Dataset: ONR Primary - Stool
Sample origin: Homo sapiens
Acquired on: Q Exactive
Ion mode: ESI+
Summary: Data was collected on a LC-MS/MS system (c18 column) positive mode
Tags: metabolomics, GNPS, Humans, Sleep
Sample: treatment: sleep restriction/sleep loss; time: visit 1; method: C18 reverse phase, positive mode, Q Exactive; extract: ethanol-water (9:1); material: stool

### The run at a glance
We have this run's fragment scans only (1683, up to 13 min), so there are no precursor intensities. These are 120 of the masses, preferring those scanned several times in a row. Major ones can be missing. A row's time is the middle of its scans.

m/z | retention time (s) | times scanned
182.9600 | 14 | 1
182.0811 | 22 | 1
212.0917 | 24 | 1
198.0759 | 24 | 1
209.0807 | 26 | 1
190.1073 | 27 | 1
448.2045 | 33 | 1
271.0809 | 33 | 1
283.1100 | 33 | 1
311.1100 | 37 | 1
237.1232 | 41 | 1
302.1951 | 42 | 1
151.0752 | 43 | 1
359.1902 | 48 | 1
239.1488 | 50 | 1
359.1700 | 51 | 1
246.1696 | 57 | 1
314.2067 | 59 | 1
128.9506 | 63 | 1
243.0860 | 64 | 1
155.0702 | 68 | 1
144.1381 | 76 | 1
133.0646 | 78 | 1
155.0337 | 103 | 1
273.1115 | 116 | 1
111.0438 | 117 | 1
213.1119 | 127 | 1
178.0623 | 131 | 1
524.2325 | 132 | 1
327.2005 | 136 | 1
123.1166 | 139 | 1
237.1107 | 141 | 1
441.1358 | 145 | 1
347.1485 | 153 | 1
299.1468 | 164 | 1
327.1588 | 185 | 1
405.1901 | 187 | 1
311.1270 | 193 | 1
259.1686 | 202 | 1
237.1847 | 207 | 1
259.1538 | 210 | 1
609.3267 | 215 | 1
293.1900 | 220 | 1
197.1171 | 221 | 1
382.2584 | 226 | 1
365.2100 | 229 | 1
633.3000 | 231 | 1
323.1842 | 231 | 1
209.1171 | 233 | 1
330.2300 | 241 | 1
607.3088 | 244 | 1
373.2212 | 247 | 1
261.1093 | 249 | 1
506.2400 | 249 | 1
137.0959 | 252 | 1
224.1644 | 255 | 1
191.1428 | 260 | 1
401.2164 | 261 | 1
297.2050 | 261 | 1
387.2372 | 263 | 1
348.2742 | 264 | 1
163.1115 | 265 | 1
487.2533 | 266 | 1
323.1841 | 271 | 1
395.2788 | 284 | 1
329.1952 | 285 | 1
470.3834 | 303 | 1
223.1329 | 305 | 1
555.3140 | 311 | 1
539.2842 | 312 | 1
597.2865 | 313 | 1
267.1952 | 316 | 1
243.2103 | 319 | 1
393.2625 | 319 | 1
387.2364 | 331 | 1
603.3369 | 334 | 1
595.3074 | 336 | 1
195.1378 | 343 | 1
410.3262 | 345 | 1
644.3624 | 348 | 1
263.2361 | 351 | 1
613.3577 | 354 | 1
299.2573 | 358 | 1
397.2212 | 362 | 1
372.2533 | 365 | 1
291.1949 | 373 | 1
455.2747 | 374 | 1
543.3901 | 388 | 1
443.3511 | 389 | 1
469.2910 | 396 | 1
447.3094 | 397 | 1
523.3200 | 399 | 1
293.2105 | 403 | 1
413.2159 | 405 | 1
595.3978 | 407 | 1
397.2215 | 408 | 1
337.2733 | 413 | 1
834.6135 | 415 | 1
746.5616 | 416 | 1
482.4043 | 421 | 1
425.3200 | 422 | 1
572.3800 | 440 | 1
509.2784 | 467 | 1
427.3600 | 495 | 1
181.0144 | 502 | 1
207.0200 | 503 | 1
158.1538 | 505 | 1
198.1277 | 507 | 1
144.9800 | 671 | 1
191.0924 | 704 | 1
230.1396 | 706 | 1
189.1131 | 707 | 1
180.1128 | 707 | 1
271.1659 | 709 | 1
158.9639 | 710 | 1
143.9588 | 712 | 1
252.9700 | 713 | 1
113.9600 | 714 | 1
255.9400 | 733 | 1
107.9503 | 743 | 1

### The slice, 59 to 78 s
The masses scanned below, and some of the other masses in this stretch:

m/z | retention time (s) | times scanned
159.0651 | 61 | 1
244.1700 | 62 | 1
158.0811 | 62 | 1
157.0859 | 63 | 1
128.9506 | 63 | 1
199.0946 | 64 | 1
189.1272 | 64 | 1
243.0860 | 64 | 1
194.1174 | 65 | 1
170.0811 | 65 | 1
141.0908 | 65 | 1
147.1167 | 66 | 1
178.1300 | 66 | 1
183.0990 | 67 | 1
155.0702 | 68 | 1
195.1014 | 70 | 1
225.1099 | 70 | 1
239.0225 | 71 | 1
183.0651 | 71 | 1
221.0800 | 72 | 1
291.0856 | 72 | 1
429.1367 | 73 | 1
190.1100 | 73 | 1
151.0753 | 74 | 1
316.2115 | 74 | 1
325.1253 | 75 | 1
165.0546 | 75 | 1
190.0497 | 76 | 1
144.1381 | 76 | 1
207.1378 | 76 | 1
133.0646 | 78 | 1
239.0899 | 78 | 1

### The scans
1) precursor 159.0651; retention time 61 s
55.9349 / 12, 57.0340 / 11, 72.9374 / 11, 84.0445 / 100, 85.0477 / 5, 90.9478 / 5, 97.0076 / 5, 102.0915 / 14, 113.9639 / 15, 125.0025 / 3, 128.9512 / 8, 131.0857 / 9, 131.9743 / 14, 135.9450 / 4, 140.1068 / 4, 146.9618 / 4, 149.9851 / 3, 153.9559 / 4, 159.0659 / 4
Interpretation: Ion formula probably C7H11O4+. Some main peaks are unassigned, so the spectrum may be mixed.

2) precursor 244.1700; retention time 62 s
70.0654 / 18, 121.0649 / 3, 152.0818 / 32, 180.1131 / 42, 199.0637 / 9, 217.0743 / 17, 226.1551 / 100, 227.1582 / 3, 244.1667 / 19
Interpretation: Low-mass fragments fit 70.0654 C4H8N+. Often a marker: 70.0654 (proline immonium); isomers are possible.

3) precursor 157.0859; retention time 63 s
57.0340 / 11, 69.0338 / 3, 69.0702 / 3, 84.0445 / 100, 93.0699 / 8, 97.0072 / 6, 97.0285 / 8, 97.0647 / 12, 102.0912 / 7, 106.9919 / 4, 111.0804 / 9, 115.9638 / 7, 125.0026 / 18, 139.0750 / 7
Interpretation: Ion formula probably C8H13O3+. Some main peaks are unassigned, so the spectrum may be mixed.

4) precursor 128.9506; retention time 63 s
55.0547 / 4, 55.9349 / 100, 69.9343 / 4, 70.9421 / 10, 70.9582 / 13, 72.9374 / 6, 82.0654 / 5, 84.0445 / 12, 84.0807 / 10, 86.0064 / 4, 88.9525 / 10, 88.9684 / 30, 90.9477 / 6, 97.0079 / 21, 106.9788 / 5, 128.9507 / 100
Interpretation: Reads as inorganic or metal-containing ion. Confidence 0.80.

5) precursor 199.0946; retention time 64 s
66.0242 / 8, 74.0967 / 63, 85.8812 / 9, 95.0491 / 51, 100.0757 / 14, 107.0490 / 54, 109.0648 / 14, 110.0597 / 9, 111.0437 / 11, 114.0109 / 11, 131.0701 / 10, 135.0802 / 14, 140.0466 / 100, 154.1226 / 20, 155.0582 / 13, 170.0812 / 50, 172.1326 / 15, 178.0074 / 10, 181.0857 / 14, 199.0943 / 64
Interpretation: Low-mass fragments fit 170.0812 C8H12NO3+, 135.0802 C9H11O+, 131.0701 C6H11O3+, 111.0437 C6H7O2+, 109.0648 C7H9O+, 107.0490 C7H7O+, 95.0491 C6H7O+.

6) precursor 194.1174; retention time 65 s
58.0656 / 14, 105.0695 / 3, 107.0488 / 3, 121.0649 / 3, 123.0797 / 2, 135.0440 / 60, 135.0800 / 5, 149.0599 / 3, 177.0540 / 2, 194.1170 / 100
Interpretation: Ion C11H16NO2+, likely [M]+ of C11H16NO2; structure open. Confidence 0.85.
Structure candidates for C11H16NO2 [M]+, most likely first: 0.52 (4-carboxyphenyl)methyl-trimethylazanium, C[N+](C)(C)Cc1ccc(C(=O)O)cc1 | 0.06 (3-carboxyphenyl)methyl-trimethylazanium, C[N+](C)(C)Cc1cccc(C(=O)O)c1 | 0.42 something else
Peak formulas, by exact mass: 58.0656: C3H8N+ (loss of C8H8O2) | 105.0695: C8H9+ (loss of C3H7NO2) | 107.0488: C7H7O+ (loss of C4H9NO) | 121.0649: C8H9O+ (loss of C3H7NO) | 135.0440: C8H7O2+ (loss of C3H9N) | 135.0800: C9H11O+ (loss of C2H5NO) | 149.0599: C9H9O2+ (loss of C2H7N) | 194.1170: precursor

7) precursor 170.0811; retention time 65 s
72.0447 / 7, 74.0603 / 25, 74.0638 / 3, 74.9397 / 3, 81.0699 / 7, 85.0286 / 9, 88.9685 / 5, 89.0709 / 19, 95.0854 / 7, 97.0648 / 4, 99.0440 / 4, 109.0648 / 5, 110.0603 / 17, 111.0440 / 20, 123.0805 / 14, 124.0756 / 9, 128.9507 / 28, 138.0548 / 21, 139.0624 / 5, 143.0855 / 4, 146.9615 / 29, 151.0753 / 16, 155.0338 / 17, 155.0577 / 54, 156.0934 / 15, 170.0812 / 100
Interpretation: Ion C8H12NO3+, likely [M+H]+ of C8H11NO3; structure open. Confidence 0.74.
Peak formulas, by exact mass: 72.0447: C3H6NO+ (loss of C5H6O2) | 74.0603: C3H8NO+ (loss of C5H4O2) | 81.0699: C6H9+ (loss of C2H3NO3) | 85.0286: C4H5O2+ (loss of C4H7NO) | 95.0854: C7H11+ (loss of CHNO3) | 97.0648: C6H9O+ (loss of C2H3NO2) | 99.0440: C5H7O2+ (loss of C3H5NO) | 109.0648: C7H9O+ (loss of CH3NO2) | 110.0603: C6H8NO+ (loss of C2H4O2) | 111.0440: C6H7O2+ (loss of C2H5NO) | 124.0756: C7H10NO+ (loss of CH2O2) | 138.0548: C7H8NO2+ (loss of CH4O) | 155.0577: C7H9NO3+• | 170.0812: precursor

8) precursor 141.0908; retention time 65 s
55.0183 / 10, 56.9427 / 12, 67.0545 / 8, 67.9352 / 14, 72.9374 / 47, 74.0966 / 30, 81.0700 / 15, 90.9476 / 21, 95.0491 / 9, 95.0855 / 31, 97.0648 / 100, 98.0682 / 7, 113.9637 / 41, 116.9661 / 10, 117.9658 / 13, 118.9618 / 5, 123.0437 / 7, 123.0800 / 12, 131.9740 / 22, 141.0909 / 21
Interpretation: Ion formula C8H13O2+; adduct and structure open.

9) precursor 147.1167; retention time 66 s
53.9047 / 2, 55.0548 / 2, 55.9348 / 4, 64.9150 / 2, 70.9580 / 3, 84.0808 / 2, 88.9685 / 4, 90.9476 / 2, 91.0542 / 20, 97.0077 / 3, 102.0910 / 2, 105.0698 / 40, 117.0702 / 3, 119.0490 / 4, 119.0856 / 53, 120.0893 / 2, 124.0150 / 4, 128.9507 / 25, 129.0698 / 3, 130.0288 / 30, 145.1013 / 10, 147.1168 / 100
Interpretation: Ion formula C11H15+; adduct and structure open. A better scan would help confirm this. Confidence 0.98.
Peak formulas, by exact mass: 91.0542: C7H7+ (loss of C4H8) | 105.0698: C8H9+ (loss of C3H6) | 117.0702: C9H9+ (loss of C2H6) | 119.0856: C9H11+ (loss of C2H4) | 147.1168: precursor

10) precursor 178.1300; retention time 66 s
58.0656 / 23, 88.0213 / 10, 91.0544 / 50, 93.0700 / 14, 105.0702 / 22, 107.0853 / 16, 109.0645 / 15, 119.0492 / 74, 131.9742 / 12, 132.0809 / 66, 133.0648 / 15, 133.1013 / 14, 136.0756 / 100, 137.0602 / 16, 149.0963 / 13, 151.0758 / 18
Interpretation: Low-mass fragments fit 58.0656 C3H8N+.

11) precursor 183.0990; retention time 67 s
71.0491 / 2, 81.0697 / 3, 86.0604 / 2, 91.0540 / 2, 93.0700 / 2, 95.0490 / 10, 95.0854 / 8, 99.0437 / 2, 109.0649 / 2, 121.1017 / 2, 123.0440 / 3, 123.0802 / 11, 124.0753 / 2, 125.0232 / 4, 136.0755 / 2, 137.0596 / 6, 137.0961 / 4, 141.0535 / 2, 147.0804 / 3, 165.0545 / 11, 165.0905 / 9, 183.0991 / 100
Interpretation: Ion formula probably C6H11N6O+.

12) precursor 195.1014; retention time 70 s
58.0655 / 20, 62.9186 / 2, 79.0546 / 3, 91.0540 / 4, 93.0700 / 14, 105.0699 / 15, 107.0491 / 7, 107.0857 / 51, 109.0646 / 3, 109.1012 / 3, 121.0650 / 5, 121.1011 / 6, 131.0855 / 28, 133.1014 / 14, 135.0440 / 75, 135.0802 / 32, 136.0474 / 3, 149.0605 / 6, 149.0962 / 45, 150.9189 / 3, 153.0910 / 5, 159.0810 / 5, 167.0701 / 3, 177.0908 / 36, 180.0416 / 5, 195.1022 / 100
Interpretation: Ion C11H15O3+, likely [M+H]+ of C11H14O3; structure open. Confidence 0.89.
Structure candidates for C11H14O3 [M+H]+, most likely first: 0.19 Galiellalactone, CC1C=C2C(=O)OC3CCC(C1)C23O | 0.06 Dehydrololiolide, (R)-, CC1(C)CC(=O)CC2(C)OC(=O)C=C12 | 0.04 4a,5-dimethyl-4,5,6,7-tetrahydroisochromene-1,3-dione, CC1CCC=C2C(=O)OC(=O)CC21C | 0.03 8-methyl-2-oxatricyclo[6.3.0.01,5]undecane-3,9-dione, CC12CCC3CC(=O)OC31CCC2=O | 0.68 something else
Peak formulas, by exact mass: 79.0546: C6H7+ (loss of C5H8O3) | 91.0540: C7H7+ (loss of C4H8O3) | 93.0700: C7H9+ (loss of C4H6O3) | 105.0699: C8H9+ (loss of C3H6O3) | 107.0491: C7H7O+ (loss of C4H8O2) | 107.0857: C8H11+ (loss of C3H4O3) | 109.1012: C8H13+ (loss of C3H2O3) | 121.0650: C8H9O+ (loss of C3H6O2) | 121.1011: C9H13+ (loss of C2H2O3) | 131.0855: C10H11+ (loss of CH2O2 + H2O) | 133.1014: C10H13+ (loss of CH2O3) | 135.0440: C8H7O2+ (loss of C3H8O) | 135.0802: C9H11O+ (loss of C2H4O2) | 149.0605: C9H9O2+ (loss of C2H6O) | 149.0962: C10H13O+ (loss of CH2O2) | 153.0910: C9H13O2+ (loss of C2H2O) | 159.0810: C11H11O+ (loss of 2 H2O) | 167.0701: C9H11O3+ (loss of C2H4) | 177.0908: C11H13O2+ (loss of H2O) | 195.1022: precursor

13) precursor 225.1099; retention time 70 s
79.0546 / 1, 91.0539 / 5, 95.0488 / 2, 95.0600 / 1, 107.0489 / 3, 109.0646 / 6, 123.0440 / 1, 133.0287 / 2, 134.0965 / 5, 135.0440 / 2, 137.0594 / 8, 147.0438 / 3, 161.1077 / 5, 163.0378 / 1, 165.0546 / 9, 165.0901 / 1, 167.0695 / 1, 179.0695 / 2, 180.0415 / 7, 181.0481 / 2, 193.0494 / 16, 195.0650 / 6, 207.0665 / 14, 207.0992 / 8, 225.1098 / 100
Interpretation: Ion formula probably C10H18NaO4+. This spectrum alone may not be enough to confirm it.

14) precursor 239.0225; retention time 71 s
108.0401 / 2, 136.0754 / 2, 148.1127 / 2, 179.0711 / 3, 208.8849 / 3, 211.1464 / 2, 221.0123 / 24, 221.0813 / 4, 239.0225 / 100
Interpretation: Precursor loses H2O to 221.0123. Candidate ion formulas, none certain: C8H7N4O3S+ 0.18.

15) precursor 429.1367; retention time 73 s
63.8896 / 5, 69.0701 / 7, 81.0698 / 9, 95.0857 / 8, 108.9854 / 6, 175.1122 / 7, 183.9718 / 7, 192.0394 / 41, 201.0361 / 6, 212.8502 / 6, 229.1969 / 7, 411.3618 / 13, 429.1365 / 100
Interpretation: Low-mass fragments fit 95.0857 C7H11+, 81.0698 C6H9+, 69.0701 C5H9+.

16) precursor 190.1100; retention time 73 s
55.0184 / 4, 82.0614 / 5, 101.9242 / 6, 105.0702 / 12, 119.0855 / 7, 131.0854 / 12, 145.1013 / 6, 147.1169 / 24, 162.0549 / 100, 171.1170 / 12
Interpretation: Low-mass fragments fit 145.1013 C11H13+, 131.0854 C10H11+, 119.0855 C9H11+.

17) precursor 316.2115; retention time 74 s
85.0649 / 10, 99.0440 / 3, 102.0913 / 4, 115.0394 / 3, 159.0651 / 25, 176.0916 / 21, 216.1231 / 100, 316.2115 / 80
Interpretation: Tentatively COC(=O)CCC(=O)OCCN1C(C)(C)CC(O)CC1(C)C (C16H29NO5, [M+H]+). Confidence 0.65.
Structure candidates for C16H29NO5 [M+H]+, most likely first: 0.65 COC(=O)CCC(=O)OCCN1C(C)(C)CC(O)CC1(C)C | 0.06 C=C(CC(=O)OC)OOCCN1C(C)(C)CC(O)CC1(C)C | 0.03 COC(=O)CCC(=O)OCCN1C(C)(C)CCC(O)C1(C)C | 0.26 something else
Peak formulas, by exact mass: 85.0649: C5H9O+ | 159.0651: C7H11O4+ (loss of C9H19NO) | 176.0916: C7H14NO4+ (loss of C9H16O) | 216.1231: C10H18NO4+ (loss of C6H12O) | 316.2115: precursor

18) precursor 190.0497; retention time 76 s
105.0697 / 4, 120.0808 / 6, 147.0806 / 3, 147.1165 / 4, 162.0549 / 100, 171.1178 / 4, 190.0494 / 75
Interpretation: Tentatively Kynurenic acid, O=C(O)c1cc(=O)c2ccccc2[nH]1 (C10H7NO3, [M+H]+). Confidence 0.53.
Structure candidates for C10H7NO3 [M+H]+, most likely first: 0.53 Kynurenic acid, O=C(O)c1cc(=O)c2ccccc2[nH]1 | 0.06 (8-hydroxyquinolin-2-yl) formate, O=COc1ccc2cccc(O)c2n1 | 0.03 4-acetyl-1,3-benzoxazole-2-carbaldehyde, CC(=O)c1cccc2oc(C=O)nc12 | 0.38 something else
Peak formulas, by exact mass: 162.0549: C9H8NO2+ (loss of CO) | 190.0494: precursor

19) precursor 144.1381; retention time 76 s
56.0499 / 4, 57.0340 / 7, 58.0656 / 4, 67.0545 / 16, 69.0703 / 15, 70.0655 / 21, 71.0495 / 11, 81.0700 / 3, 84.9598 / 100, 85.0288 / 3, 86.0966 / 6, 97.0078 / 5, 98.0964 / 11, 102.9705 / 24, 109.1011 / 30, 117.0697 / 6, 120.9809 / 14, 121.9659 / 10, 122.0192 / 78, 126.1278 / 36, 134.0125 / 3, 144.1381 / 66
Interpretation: Ion C8H18NO+, likely [M+H]+ of C8H17NO; structure open.

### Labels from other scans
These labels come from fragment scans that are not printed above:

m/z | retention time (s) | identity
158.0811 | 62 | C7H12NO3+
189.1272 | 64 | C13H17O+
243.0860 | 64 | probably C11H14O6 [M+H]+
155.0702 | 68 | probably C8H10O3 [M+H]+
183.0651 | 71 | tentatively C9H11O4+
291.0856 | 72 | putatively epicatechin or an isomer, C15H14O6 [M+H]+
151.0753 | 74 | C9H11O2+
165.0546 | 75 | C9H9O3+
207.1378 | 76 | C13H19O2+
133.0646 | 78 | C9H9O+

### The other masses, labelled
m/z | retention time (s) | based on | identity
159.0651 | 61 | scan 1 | tentatively C7H11O4+ (the spectrum may be mixed)
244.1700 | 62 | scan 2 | unknown
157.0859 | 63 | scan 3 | tentatively C8H13O3+ (the spectrum may be mixed)
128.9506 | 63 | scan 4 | probably an inorganic or metal-containing ion
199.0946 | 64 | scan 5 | unknown
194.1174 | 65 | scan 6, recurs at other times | probably C11H16NO2 [M]+ (perhaps background, or a peak's tail)
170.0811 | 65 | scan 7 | probably C8H11NO3 [M+H]+
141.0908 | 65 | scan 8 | probably C8H13O2+
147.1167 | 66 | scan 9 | probably C11H15+
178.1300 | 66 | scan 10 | unknown
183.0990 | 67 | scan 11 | tentatively C6H11N6O+
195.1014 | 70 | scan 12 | probably C11H14O3 [M+H]+
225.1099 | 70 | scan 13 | tentatively C10H18NaO4+
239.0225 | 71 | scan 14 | unknown
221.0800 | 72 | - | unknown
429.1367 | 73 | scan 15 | unknown
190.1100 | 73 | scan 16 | unknown
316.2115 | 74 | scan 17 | tentatively COC(=O)CCC(=O)OCCN1C(C)(C)CC(O)CC1(C)C, C16H29NO5 [M+H]+, usually a lab contaminant
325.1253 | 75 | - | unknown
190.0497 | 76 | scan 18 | tentatively Kynurenic acid, C10H7NO3 [M+H]+
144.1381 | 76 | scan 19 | probably C8H17NO [M+H]+
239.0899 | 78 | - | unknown